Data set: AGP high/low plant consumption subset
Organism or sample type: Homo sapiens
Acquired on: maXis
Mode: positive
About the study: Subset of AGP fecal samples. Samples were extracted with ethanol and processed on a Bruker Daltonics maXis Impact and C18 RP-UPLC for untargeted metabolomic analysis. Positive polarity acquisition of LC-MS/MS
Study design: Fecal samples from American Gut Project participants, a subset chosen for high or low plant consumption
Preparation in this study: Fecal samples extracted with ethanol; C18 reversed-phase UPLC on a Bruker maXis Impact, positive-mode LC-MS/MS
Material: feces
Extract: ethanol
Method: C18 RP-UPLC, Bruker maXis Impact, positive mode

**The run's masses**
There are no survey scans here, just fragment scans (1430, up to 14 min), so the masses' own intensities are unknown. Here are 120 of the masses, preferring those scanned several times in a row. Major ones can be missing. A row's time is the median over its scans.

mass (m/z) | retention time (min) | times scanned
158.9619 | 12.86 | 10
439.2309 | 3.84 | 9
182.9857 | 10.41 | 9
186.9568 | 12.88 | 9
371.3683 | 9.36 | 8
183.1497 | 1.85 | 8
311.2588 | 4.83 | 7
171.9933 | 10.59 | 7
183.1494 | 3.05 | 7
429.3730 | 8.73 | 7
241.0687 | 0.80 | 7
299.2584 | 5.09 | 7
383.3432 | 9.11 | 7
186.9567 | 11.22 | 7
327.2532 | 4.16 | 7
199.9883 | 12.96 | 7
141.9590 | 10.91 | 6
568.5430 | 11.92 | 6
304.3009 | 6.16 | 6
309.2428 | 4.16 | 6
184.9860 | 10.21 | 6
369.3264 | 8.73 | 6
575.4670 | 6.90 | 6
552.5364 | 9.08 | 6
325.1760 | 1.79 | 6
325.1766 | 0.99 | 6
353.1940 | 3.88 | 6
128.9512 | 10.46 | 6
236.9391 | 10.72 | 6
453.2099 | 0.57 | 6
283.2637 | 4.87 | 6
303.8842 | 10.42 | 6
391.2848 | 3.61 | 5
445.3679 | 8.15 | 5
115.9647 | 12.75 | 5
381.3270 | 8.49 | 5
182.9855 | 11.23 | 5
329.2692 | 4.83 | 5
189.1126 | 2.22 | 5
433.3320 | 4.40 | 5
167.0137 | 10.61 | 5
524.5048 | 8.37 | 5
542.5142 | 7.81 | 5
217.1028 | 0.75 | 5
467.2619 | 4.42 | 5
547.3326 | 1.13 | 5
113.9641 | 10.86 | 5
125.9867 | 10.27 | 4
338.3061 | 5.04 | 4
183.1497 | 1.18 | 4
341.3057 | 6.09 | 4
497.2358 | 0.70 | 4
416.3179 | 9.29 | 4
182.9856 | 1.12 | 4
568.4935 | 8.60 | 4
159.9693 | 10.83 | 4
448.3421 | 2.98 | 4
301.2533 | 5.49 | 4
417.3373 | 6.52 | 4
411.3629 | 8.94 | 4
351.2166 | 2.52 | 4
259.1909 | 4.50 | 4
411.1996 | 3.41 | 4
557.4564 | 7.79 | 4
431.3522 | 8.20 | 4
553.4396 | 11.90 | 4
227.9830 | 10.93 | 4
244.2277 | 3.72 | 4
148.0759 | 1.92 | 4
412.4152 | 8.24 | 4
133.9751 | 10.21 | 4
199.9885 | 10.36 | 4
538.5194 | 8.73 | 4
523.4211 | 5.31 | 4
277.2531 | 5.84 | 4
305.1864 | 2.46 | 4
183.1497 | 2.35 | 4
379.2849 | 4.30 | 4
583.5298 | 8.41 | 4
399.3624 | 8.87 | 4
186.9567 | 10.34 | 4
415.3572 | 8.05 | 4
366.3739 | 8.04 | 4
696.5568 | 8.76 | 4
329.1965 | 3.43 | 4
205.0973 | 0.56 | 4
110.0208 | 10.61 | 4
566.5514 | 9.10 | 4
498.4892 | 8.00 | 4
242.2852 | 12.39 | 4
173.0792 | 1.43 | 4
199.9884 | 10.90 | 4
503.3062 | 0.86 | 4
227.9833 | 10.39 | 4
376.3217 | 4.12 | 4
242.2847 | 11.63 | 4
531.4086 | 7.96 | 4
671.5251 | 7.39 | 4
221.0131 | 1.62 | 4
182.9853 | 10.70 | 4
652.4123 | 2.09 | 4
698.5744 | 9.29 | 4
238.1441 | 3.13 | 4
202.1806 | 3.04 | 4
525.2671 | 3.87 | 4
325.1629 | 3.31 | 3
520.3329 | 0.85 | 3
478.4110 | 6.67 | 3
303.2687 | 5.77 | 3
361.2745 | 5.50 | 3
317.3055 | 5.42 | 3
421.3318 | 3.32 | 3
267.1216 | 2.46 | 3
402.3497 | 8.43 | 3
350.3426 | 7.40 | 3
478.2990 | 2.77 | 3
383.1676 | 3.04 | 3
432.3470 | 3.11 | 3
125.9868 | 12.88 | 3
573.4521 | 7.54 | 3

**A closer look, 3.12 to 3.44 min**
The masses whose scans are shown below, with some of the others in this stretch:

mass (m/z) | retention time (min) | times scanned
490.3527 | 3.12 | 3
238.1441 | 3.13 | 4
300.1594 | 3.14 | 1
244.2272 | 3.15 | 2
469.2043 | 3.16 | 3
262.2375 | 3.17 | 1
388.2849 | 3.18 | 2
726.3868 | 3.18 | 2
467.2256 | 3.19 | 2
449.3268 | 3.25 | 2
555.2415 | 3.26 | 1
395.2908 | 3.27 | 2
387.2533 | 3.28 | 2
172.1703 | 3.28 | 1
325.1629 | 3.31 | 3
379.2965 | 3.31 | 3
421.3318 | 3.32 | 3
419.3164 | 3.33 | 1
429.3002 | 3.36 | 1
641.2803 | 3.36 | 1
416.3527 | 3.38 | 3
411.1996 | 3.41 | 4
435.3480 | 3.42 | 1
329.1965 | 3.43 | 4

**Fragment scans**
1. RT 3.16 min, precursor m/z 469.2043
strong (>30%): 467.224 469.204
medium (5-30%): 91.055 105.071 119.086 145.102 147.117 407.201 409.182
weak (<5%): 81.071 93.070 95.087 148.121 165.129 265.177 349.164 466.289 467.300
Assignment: Fragments with one fitting formula: 145.102 C11H13+, 119.086 C9H11+, 105.071 C8H9+, 93.070 C7H9+, 91.055 C7H7+. Possible markers: 91.055 (benzyl or tropylium). Formula: undetermined. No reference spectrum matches.

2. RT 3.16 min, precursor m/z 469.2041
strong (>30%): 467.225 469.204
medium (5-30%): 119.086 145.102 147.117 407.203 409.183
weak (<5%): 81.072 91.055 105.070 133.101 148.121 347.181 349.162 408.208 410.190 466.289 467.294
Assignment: Ion formula probably C21H34NaO10+. Another ion of the same compound would help confirm this.

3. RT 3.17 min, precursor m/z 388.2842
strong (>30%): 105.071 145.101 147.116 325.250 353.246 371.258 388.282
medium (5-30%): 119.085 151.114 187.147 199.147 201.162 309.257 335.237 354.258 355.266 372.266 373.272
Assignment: Precursor loses NH3 to 371.258. Fragments with one fitting formula: 105.071 C8H9+. Formula: undetermined. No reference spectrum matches.

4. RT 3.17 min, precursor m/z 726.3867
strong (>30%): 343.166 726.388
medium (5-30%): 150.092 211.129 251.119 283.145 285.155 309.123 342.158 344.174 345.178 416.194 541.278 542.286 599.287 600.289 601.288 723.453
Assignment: Fragments with one fitting formula: 150.092 C9H12NO+. Formula: undetermined. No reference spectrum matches.

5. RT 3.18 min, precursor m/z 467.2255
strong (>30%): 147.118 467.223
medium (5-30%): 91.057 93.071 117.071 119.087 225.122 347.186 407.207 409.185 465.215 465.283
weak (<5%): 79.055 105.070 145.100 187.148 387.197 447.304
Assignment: Precursor loses C2H4O2 to 407.207. Fragments with one fitting formula: 147.118 C11H15+, 105.070 C8H9+, 79.055 C6H7+. Formula: undetermined. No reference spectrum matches.

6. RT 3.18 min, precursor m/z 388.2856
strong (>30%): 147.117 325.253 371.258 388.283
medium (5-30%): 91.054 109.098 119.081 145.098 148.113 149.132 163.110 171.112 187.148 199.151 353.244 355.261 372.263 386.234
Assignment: Ion formula probably C24H38NO3+.

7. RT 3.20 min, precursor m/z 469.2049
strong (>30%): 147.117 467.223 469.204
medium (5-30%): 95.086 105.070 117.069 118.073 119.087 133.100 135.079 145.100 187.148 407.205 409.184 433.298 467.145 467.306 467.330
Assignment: Ion formula probably C21H34NaO10+. Another ion of the same compound would help confirm this.

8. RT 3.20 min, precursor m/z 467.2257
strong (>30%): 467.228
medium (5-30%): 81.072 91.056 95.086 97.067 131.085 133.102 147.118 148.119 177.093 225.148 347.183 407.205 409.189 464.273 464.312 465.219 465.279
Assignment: Composition C22H36NaO9+; not identified further. A better scan would help confirm this.

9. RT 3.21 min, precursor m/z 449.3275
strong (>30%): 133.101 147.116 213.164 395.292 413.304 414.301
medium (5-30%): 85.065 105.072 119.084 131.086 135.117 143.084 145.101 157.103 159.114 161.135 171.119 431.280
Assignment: Composition C27H45O5+; not identified further.

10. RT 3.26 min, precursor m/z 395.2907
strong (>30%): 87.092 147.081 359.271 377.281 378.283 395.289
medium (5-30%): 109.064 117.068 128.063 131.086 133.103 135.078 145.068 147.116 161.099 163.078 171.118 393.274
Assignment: Precursor loses H2O to 377.281, 2 H2O to 359.271. Tentative formulas, best first: C22H39N2O4+ 0.92. Top candidate: [M+H]+ of C22H38N2O4. If C22H39N2O4+: assigned ions: 377.281 C22H37N2O3+, 359.271 C22H35N2O2+, 171.118 C13H15+, 147.081 C10H11O+, 131.086 C10H11+, 87.092 C4H11N2+. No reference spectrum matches.

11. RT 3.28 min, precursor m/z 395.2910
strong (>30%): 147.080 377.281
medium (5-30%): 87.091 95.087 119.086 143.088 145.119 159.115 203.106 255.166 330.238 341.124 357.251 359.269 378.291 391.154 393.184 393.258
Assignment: Precursor loses H2O to 377.281. Fragments with one fitting formula: 119.086 C9H11+. Formula: undetermined. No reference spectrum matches.

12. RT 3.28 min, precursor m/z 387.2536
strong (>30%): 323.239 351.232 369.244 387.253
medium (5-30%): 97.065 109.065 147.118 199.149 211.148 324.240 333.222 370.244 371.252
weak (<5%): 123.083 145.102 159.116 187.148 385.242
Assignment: [M+H]+ of C24H34O4; a weak lead is 3,12-Dioxochol-4-en-24-oic Acid, CC(CCC(=O)O)C1CCC2C3CCC4=CC(=O)CCC4(C)C3CC(=O)C12C or something close to it. Class: Steroids and steroid derivatives.
Assigned peaks: 97.065 C6H9O+; 109.065 C7H9O+; 145.102 C11H13+; 147.118 C11H15+; 187.148 C14H19+; 199.149 C15H19+ (loss of C9H16O4); 211.148 C16H19+ (loss of C8H16O4); 323.239 C23H31O+ (loss of CH2O2 + H2O); 333.222 C24H29O+ (loss of 3 H2O); 369.244 C24H33O3+ (loss of H2O); 387.253 C24H35O4+ precursor
Candidates for C24H34O4 [M+H]+, with the chance of each: 3,12-Dioxochol-4-en-24-oic Acid, CC(CCC(=O)O)C1CCC2C3CCC4=CC(=O)CCC4(C)C3CC(=O)C12C, p=0.40; CC12CCC(=O)C=C1CCC1C2CCC2(C)C1C1CCC1C2(O)CCC(=O)O, p=0.03; none of these, p=0.57

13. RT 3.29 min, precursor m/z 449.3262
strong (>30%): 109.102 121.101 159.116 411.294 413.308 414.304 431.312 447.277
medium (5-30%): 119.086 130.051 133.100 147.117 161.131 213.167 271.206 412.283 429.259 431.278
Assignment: Composition C27H45O5+; not identified further.

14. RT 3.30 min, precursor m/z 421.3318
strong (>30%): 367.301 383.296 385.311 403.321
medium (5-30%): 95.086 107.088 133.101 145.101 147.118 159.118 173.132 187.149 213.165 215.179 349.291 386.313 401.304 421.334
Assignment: Composition C26H45O4+; not identified further.
Assigned peaks: 95.086 C7H11+; 133.101 C10H13+; 147.118 C11H15+; 159.118 C12H15+; 173.132 C13H17+; 187.149 C14H19+; 213.165 C16H21+; 215.179 C16H23+; 349.291 C26H37+; 367.301 C26H39O+ (loss of 3 H2O); 385.311 C26H41O2+ (loss of 2 H2O); 403.321 C26H43O3+ (loss of H2O); 421.334 C26H45O4+ precursor
Candidates for C26H44O4 [M+H]+, with the chance of each: Obeticholic acid, CCC1C(O)C2C3CCC(C(C)CCC(=O)O)C3(C)CCC2C2(C)CCC(O)CC12, p=0.17; none of these, p=0.83

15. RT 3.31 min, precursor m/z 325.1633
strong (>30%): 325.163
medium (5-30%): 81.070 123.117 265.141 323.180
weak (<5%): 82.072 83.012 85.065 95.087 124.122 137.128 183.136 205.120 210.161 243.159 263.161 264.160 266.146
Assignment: Ion C15H26NaO6+, likely [M+Na]+ of C15H26O6; structure open.
Assigned peaks: 81.070 C6H9+; 95.087 C7H11+; 123.117 C9H15+; 183.136 C9H20NaO2+ (loss of C6H6O4); 205.120 C11H18NaO2+ (loss of C4H8O4); 243.159 C13H23O4+ (loss of C2H3NaO2); 265.141 C13H22NaO4+ (loss of C2H4O2); 325.163 C15H26NaO6+ precursor
Candidates for C15H26O6 [M+Na]+, with the chance of each: 2,2-bis(acetyloxymethyl)heptyl acetate, CCCCCC(COC(C)=O)(COC(C)=O)COC(C)=O, p=0.08; (3,6-diacetyloxy-2,4-dimethylheptyl) acetate, CC(=O)OCC(C)C(OC(C)=O)C(C)CC(C)OC(C)=O, p=0.08; none of these, p=0.84

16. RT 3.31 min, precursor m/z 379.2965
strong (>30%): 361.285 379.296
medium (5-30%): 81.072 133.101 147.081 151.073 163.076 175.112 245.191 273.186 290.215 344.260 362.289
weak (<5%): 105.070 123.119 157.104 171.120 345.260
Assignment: Ion C22H39N2O3+, likely [M+H]+ of C22H38N2O3; structure open.

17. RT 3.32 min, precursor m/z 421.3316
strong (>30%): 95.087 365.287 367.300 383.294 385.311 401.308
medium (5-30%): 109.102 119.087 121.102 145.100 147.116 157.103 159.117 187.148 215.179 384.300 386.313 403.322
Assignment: Composition C26H45O4+; not identified further.

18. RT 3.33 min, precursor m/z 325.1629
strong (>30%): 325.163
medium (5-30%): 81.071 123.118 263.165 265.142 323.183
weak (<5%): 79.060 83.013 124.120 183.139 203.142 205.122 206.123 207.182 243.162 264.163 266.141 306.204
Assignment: Ion C15H26NaO6+, likely [M+Na]+ of C15H26O6; structure open. Another ion of the same compound would help confirm this.
Assigned peaks: 81.071 C6H9+; 83.013 C4H3O2+; 123.118 C9H15+; 183.139 C11H19O2+ (loss of C4H7NaO4); 203.142 C12H20NaO+ (loss of C3H6O5); 205.122 C11H18NaO2+ (loss of C4H8O4); 265.142 C13H22NaO4+ (loss of C2H4O2); 325.163 C15H26NaO6+ precursor

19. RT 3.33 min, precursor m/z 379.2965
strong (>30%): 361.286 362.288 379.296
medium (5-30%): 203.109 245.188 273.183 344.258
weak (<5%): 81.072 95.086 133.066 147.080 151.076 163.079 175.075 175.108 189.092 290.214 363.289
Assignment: Ion C22H39N2O3+, likely [M+H]+ of C22H38N2O3; structure open.
Assigned peaks: 133.066 C9H9O+; 151.076 C9H11O2+; 175.075 C11H11O2+; 189.092 C12H13O2+; 245.188 C12H25N2O3+ (loss of C10H14); 361.286 C22H37N2O2+ (loss of H2O); 379.296 C22H39N2O3+ precursor

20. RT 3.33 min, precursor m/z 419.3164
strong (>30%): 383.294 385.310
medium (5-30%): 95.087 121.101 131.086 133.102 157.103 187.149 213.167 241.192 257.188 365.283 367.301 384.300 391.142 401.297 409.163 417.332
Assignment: Composition C26H43O4+; not identified further.

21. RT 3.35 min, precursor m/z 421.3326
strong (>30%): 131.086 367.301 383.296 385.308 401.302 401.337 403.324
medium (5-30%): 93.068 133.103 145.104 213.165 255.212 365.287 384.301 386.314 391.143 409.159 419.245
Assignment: Composition C26H45O4+; not identified further. A better scan would help confirm this.

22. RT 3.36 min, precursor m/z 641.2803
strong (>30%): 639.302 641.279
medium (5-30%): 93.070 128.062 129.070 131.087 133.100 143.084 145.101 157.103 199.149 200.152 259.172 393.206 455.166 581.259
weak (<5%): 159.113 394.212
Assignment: Fragments with one fitting formula: 129.070 C10H9+, 93.070 C7H9+. Formula: undetermined. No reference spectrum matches.

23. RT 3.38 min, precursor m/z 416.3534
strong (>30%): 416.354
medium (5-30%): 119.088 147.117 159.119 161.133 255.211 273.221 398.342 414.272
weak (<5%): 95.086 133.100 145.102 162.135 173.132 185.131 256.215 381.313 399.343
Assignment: [M+H]+ of C27H45NO2; best candidate, uncertain: Tomatidine, CC1CCC2(NC1)OC1CC3C4CCC5CC(O)CCC5(C)C4CCC3(C)C1C2C. Class: Steroids and steroid derivatives. A better scan would help confirm this.
Assigned peaks: 95.086 C7H11+; 145.102 C11H13+; 147.117 C11H15+; 161.133 C12H17+; 255.211 C19H27+ (loss of C8H19NO2); 398.342 C27H44NO+ (loss of H2O); 416.354 C27H46NO2+ precursor
Candidates for C27H45NO2 [M+H]+, with the chance of each: Tomatidine, CC1CCC2(NC1)OC1CC3C4CCC5CC(O)CCC5(C)C4CCC3(C)C1C2C, p=0.54; Teinemine, CC1CCC(C(C)C2C(O)CC3C4CC=C5CC(O)CCC5(C)C4CCC32C)NC1, p=0.06; none of these, p=0.40

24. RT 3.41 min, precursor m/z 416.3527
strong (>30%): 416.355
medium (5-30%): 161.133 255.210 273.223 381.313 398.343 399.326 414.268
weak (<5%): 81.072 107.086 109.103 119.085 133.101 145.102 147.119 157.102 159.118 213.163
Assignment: [M+H]+ of C27H45NO2; best candidate, uncertain: Tomatidine, CC1CCC2(NC1)OC1CC3C4CCC5CC(O)CCC5(C)C4CCC3(C)C1C2C. A better scan would help confirm this.
Assigned peaks: 107.086 C8H11+; 119.085 C9H11+; 133.101 C10H13+; 145.102 C11H13+; 157.102 C12H13+; 159.118 C12H15+; 161.133 C12H17+; 273.223 C19H29O+ (loss of C8H17NO); 398.343 C27H44NO+ (loss of H2O); 416.355 C27H46NO2+ precursor
Candidates for C27H45NO2 [M+H]+, with the chance of each: Tomatidine, CC1CCC2(NC1)OC1CC3C4CCC5CC(O)CCC5(C)C4CCC3(C)C1C2C, p=0.54; Teinemine, CC1CCC(C(C)C2C(O)CC3C4CC=C5CC(O)CCC5(C)C4CCC32C)NC1, p=0.09; C=C(CN)CCC1OC2CC3C4CCC5CC(O)CCC5(C)C4CCC3(C)C2C1C, p=0.04; none of these, p=0.33

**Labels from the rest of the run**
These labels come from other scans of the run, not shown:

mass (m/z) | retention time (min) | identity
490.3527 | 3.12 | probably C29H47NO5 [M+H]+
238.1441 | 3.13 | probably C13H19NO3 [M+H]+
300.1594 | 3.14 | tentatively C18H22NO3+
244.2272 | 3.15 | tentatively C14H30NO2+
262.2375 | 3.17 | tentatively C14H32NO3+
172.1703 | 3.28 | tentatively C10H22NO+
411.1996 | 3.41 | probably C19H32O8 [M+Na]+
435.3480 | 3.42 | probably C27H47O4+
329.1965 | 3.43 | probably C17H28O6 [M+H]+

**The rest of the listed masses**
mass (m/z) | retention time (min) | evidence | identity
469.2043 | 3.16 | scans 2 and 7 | tentatively C21H34NaO10+
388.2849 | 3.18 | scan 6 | tentatively C24H38NO3+
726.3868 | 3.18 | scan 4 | unlabelled
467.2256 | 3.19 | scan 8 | probably C22H36NaO9+
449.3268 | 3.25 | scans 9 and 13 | probably C27H45O5+
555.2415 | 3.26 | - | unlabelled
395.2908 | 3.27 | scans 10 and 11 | unlabelled
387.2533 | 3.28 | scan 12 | tentatively 3,12-Dioxochol-4-en-24-oic Acid or an isomer, C24H34O4 [M+H]+
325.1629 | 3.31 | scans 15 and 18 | probably C15H26O6 [M+Na]+
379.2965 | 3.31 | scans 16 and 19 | probably C22H38N2O3 [M+H]+
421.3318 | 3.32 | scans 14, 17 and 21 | C26H45O4+
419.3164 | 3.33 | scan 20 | probably C26H43O4+
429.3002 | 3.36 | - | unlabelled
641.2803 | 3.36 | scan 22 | unlabelled
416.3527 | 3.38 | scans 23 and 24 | tentatively Tomatidine, C27H45NO2 [M+H]+